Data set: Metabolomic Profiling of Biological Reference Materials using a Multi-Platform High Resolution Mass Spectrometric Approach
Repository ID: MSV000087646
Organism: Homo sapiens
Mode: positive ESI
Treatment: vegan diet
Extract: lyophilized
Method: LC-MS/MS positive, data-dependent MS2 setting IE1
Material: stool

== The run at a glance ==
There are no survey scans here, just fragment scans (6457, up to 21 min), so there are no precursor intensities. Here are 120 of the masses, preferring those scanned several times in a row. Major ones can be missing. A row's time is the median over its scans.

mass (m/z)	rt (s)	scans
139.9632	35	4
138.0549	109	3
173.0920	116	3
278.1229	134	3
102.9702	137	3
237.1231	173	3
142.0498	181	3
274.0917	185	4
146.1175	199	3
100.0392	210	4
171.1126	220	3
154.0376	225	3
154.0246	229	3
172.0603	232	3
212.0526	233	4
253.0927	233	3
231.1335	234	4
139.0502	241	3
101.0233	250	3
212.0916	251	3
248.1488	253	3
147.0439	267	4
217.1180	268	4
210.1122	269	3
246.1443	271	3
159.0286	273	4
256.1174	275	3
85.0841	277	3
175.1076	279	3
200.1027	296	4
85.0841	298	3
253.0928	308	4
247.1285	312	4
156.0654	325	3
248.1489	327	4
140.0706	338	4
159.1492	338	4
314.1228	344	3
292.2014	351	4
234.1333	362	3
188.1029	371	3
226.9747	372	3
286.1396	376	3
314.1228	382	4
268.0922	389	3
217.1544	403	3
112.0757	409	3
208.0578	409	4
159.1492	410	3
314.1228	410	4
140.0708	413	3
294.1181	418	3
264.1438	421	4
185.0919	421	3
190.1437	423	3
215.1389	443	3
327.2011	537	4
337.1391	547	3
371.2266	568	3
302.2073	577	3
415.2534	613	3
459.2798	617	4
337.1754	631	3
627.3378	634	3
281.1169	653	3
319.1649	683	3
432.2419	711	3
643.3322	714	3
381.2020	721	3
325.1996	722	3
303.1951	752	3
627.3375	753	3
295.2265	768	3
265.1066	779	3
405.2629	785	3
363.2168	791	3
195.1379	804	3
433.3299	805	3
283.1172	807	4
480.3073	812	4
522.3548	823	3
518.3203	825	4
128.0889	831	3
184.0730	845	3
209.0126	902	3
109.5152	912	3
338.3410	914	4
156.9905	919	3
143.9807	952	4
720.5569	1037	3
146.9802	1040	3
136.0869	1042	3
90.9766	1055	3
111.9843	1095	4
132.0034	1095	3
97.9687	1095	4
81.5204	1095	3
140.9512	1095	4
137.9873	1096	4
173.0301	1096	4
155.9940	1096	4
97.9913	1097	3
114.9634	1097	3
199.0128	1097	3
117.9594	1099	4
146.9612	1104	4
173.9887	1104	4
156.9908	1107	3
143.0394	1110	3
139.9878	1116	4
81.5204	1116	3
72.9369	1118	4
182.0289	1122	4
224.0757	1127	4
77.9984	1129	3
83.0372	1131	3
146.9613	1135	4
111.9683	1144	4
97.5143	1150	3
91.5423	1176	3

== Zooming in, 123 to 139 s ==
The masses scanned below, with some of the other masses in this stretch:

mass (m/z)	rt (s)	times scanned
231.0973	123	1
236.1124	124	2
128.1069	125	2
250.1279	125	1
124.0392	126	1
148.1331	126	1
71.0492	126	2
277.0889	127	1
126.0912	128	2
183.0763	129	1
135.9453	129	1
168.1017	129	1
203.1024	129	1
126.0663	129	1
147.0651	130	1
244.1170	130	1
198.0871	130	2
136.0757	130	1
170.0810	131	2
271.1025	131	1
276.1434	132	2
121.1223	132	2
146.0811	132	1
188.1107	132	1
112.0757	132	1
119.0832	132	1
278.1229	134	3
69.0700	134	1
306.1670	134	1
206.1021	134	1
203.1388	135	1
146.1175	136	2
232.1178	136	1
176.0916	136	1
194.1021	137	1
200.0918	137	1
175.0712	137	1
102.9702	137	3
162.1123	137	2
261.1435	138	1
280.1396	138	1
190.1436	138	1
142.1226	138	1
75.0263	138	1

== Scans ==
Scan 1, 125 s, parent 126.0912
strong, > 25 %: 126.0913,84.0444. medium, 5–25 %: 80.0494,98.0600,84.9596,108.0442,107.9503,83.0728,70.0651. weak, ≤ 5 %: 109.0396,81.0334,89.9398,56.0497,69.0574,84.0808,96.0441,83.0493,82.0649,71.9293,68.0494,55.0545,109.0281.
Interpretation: Composition C7H12NO+; not identified further. Confidence 0.92.
Fragment ions:
126.0913 C7H12NO+ precursor
98.0600 C5H8NO+ (C2H4 lost)
84.0444 C4H6NO+ (C3H6 lost)
81.0334 C5H5O+ (C2H7N lost)
80.0494 C5H6N+ (C2H6O lost)
70.0651 C4H8N+ (C3H4O lost)
56.0497 C3H6N+ (C4H6O lost)

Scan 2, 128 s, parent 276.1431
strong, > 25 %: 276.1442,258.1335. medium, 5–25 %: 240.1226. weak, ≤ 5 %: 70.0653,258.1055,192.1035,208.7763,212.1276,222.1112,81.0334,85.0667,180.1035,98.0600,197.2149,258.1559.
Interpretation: Ion formula probably C12H22NO6+. A better scan would help confirm this. Confidence 0.81.
Fragment ions:
276.1442 C12H22NO6+ precursor
258.1335 C12H20NO5+ (H2O lost)
240.1226 C12H18NO4+ (2 H2O lost)
212.1276 C11H18NO3+ (CH2O2 + H2O lost)
81.0334 C5H5O+
70.0653 C4H8N+

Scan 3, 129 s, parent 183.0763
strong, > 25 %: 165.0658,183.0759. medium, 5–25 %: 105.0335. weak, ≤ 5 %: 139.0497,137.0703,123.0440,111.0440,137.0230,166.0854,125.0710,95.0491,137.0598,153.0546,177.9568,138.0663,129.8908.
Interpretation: Composition C8H11N2O3+; not identified further. Confidence 1.00.
Fragment ions:
183.0759 C8H11N2O3+ precursor
165.0658 C8H9N2O2+ (H2O lost)
139.0497 C6H7N2O2+ (C2H4O lost)
137.0703 C7H9N2O+ (CH2O2 lost)
105.0335 C7H5O+ (CH6N2O2 lost)

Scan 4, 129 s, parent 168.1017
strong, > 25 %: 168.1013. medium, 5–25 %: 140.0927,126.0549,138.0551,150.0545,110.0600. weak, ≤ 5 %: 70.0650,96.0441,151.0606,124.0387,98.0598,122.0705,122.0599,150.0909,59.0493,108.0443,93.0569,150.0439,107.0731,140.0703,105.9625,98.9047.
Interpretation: Likely formula C9H13NO2 ([M+H]+, ion C9H14NO2+). Confidence 0.74.
Fragment ions:
168.1013 C9H14NO2+ precursor
150.0909 C9H12NO+ (H2O lost)
140.0703 C7H10NO2+ (C2H4 lost)
138.0551 C7H8NO2+ (C2H6 lost)
126.0549 C6H8NO2+ (C3H6 lost)
124.0387 C6H6NO2+ (C3H8 lost)
122.0599 C7H8NO+ (C2H6O lost)
110.0600 C6H8NO+ (C3H6O lost)
108.0443 C6H6NO+ (C3H8O lost)
98.0598 C5H8NO+ (C4H6O lost)
96.0441 C5H6NO+ (C4H8O lost)
93.0569 C6H7N+•
70.0650 C4H8N+ (C5H6O2 lost)
59.0493 C3H7O+

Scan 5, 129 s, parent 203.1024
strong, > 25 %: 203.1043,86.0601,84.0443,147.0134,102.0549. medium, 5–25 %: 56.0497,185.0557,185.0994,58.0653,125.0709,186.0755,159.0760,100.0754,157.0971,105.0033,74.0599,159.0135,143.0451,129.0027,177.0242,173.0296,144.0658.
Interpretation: The ion at 102.0549 would be the monomer if this is a proton-bound dimer. Losses from the precursor: NH3 to 186.0755, CH2O2 to 157.0971, C5H7NO3 to 74.0599. Low-mass fragments fit 159.0760 C6H11N2O3+, 157.0971 C7H13N2O2+, 144.0658 C6H10NO3+, 143.0451 C5H7N2O3+, 125.0709 C6H9N2O+, 102.0549 C4H8NO2+, 100.0754 C5H10NO+, 86.0601 C4H8NO+, 84.0443 C4H6NO+, 74.0599 C3H8NO+, 58.0653 C3H8N+, 56.0497 C3H6N+. Often a marker: 84.0443 (glutamate or glutamine fragment); isomers are possible.

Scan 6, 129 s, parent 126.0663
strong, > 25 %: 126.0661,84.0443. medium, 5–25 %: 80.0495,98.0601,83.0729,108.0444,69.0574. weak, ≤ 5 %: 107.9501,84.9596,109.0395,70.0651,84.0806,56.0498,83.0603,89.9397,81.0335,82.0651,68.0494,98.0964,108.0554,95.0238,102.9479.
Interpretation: Likely formula C5H7N3O ([M+H]+, ion C5H8N3O+).

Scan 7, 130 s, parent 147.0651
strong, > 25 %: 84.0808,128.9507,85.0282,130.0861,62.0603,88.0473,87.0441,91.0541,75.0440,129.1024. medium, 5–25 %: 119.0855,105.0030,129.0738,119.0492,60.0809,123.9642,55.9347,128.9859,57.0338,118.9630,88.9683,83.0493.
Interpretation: Losses from the precursor: C2H4O2 to 87.0441, CH2O2 + H2O to 83.0493. Low-mass fragments fit 87.0441 C4H7O2+, 85.0282 C4H5O2+, 84.0808 C5H10N+, 83.0493 C5H7O+, 75.0440 C3H7O2+, 57.0338 C3H5O+. Often a marker: 85.0282 (the acylcarnitine marker), 84.0808 (lysine or pipecolate immonium); isomers are possible.

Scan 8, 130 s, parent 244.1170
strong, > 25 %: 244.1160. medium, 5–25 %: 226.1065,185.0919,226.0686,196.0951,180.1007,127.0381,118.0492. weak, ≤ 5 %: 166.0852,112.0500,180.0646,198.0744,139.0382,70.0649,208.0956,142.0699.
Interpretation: Losses from the precursor: H2O to 226.1065, 2 H2O to 208.0956, C2H6O to 198.0744, CH2O2 + H2O to 180.1007. Low-mass fragments fit 112.0500 C4H6N3O+, 70.0649 C4H8N+. Often a marker: 70.0649 (proline immonium); isomers are possible.

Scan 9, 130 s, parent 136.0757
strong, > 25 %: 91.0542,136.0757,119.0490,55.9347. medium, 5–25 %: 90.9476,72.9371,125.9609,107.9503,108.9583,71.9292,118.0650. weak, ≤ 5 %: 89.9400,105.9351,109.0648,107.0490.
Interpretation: Composition C8H10NO+; not identified further. Confidence 1.00.
Fragment ions:
136.0757 C8H10NO+ precursor
119.0490 C8H7O+ (NH3 lost)
118.0650 C8H8N+ (H2O lost)
91.0542 C7H7+ (CH3NO lost)

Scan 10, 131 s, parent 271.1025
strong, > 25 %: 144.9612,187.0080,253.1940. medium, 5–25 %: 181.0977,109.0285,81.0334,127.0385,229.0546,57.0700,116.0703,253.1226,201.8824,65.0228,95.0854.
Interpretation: Losses from the precursor: C3H6 to 229.0546. Low-mass fragments fit 116.0703 C5H10NO2+, 57.0700 C4H9+.

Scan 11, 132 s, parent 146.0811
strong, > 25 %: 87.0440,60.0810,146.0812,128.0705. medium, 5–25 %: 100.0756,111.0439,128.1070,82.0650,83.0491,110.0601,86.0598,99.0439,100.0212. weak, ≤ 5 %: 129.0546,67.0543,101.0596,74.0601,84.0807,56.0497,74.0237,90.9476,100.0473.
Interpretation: Composition C6H12NO3+; not identified further. Confidence 1.00.
Fragment ions:
146.0812 C6H12NO3+ precursor
129.0546 C6H9O3+ (NH3 lost)
128.0705 C6H10NO2+ (H2O lost)
111.0439 C6H7O2+ (H2O + NH3 lost)
110.0601 C6H8NO+ (2 H2O lost)
101.0596 C5H9O2+ (CH3NO lost)
100.0756 C5H10NO+ (CH2O2 lost)
99.0439 C5H7O2+ (CH5NO lost)
87.0440 C4H7O2+ (C2H5NO lost)
86.0598 C4H8NO+ (C2H4O2 lost)
83.0491 C5H7O+ (CH5NO2 lost)
82.0650 C5H8N+ (CH2O2 + H2O lost)
74.0601 C3H8NO+ (C3H4O2 lost)
67.0543 C5H7+ (CH5NO3 lost)
60.0810 C3H10N+ (C3H2O3 lost)

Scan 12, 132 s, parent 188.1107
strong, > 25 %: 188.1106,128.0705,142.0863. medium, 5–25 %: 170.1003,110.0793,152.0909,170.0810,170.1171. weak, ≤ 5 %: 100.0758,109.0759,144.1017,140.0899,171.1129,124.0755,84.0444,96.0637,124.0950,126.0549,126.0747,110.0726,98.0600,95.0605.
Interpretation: Ion formula probably C8H15N2O3+. What was isolated is the M+1 isotope of that ion. Confidence 0.70.

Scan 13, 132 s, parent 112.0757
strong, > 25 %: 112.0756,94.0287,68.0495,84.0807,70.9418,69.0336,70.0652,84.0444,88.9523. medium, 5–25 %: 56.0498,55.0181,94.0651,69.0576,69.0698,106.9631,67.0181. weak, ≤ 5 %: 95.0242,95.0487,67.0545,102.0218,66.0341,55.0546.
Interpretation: Composition C6H10NO+; not identified further. Confidence 0.96.
Fragment ions:
112.0756 C6H10NO+ precursor
95.0487 C6H7O+ (NH3 lost)
94.0651 C6H8N+ (H2O lost)
84.0807 C5H10N+ (CO lost)
84.0444 C4H6NO+ (C2H4 lost)
70.0652 C4H8N+ (C2H2O lost)
69.0698 C5H9+ (HNCO lost)
69.0336 C4H5O+ (C2H5N lost)
68.0495 C4H6N+ (C2H4O lost)
67.0545 C5H7+ (CH3NO lost)
67.0181 C4H3O+ (C2H7N lost)
66.0341 C4H4N+ (C2H6O lost)
56.0498 C3H6N+ (C3H4O lost)
55.0546 C4H7+ (C2H3NO lost)
55.0181 C3H3O+ (C3H7N lost)

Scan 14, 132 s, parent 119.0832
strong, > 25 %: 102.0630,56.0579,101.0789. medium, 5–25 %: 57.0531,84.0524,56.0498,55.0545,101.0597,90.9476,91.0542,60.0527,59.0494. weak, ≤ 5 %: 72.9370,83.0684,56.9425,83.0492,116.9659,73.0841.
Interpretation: Low-mass fragments fit 59.0494 C3H7O+, 56.0498 C3H6N+, 55.0545 C4H7+.

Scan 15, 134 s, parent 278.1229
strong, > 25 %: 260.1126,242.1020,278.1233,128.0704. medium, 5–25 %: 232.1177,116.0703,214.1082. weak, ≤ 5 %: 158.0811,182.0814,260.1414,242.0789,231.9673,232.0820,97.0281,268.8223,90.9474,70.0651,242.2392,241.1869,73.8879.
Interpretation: Likely formula C11H19NO7 ([M+H]+, ion C11H20NO7+). Confidence 0.98. Class: Carboxylic acids and derivatives.
Fragment ions:
278.1233 C11H20NO7+ precursor
260.1126 C11H18NO6+ (H2O lost)
242.1020 C11H16NO5+ (2 H2O lost)
232.1177 C10H18NO5+ (CH2O2 lost)
214.1082 C10H16NO4+ (CH2O2 + H2O lost)
182.0814 C9H12NO3+
158.0811 C7H12NO3+
128.0704 C6H10NO2+
116.0703 C5H10NO2+
Possible structures for C11H19NO7 [M+H]+ (probability):
N-(1-Deoxy-1-fructosyl)proline, O=C(O)C1CCCN1CC1(O)OC(CO)C(O)C1O (0.27)
O=C(O)C1CCCN1CC1(O)OCC(O)C(O)C1O (0.16)
O=C(OCC1OC(O)C(O)C(O)C1O)C1CCCN1 (0.04)
O=CC(O)C(O)C(O)C(O)CN1CCCC1C(=O)O (in silico) (0.04)
something else (0.49)

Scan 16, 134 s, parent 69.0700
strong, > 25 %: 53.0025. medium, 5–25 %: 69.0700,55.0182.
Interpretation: Composition C5H9+; not identified further. Another ion of the same compound would help confirm this.

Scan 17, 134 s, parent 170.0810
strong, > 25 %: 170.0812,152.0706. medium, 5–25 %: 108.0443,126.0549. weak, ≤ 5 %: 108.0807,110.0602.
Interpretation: Composition C8H12NO3+; not identified further. Confidence 1.00.
Fragment ions:
170.0812 C8H12NO3+ precursor
152.0706 C8H10NO2+ (H2O lost)
126.0549 C6H8NO2+ (C2H4O lost)
108.0807 C7H10N+ (CH2O3 lost)
108.0443 C6H6NO+ (C2H6O2 lost)

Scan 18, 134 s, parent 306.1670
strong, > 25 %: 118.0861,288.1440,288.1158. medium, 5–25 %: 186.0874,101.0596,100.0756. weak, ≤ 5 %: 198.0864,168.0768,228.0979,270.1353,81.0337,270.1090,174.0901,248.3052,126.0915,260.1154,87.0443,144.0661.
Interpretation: Low-mass fragments fit 118.0861 C5H12NO2+, 101.0596 C5H9O2+, 100.0756 C5H10NO+.

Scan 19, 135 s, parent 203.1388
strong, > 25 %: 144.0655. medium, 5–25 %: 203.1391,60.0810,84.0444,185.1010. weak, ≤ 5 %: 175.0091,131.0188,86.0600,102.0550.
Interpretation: Composition C9H19N2O3+; not identified further. Confidence 0.99.
Fragment ions:
203.1391 C9H19N2O3+ precursor
144.0655 C6H10NO3+ (C3H9N lost)
84.0444 C4H6NO+
60.0810 C3H10N+

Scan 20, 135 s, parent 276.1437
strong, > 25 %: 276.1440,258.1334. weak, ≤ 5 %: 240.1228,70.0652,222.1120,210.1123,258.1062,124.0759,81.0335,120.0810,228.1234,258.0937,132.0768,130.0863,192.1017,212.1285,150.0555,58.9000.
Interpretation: Ion formula probably C12H22NO6+. Confidence 0.90.
Fragment ions:
276.1440 C12H22NO6+ precursor
258.1334 C12H20NO5+ (H2O lost)
240.1228 C12H18NO4+ (2 H2O lost)
222.1120 C12H16NO3+ (3 H2O lost)
210.1123 C11H16NO3+
70.0652 C4H8N+

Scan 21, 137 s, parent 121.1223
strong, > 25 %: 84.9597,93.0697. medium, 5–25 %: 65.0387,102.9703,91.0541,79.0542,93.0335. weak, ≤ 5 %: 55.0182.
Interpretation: Ion formula probably C6H17O2+. Another ion of the same compound would help confirm this. Some main peaks are unassigned, so the spectrum may be mixed.

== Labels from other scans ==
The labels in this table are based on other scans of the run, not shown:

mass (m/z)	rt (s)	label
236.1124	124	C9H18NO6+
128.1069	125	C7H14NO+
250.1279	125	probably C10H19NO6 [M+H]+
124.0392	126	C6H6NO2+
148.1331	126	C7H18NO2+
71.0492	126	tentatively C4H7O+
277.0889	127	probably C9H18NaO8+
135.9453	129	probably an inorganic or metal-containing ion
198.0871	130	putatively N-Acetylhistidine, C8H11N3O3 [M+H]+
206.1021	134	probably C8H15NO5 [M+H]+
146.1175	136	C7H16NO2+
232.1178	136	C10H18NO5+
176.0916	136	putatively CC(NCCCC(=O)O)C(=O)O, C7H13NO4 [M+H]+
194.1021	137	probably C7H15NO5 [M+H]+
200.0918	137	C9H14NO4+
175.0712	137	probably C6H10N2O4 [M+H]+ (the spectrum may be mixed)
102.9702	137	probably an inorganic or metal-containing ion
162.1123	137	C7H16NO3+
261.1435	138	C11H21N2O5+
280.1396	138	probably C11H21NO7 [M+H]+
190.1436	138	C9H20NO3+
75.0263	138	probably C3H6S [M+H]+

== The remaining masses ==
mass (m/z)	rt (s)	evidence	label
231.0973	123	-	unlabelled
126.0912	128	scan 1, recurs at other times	C7H12NO+ (perhaps background, or a peak's tail)
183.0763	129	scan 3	C8H11N2O3+
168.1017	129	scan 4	probably C9H13NO2 [M+H]+
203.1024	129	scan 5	unlabelled
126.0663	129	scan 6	probably C5H7N3O [M+H]+
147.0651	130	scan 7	unlabelled
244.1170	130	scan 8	unlabelled
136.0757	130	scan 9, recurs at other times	C8H10NO+ (perhaps background, or a peak's tail)
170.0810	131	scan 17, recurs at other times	C8H12NO3+ (perhaps background, or a peak's tail)
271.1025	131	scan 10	unlabelled
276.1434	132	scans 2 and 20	tentatively C12H22NO6+
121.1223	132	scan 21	tentatively C6H17O2+ (the spectrum may be mixed)
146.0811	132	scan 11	C6H12NO3+
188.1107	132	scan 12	perhaps an isotope peak of C8H15N2O3+
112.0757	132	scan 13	C6H10NO+
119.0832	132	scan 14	unlabelled
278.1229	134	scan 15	probably C11H19NO7 [M+H]+
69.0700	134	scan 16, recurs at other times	probably C5H9+ (perhaps background, or a peak's tail)
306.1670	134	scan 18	unlabelled
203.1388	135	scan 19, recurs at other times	C9H19N2O3+ (perhaps background, or a peak's tail)
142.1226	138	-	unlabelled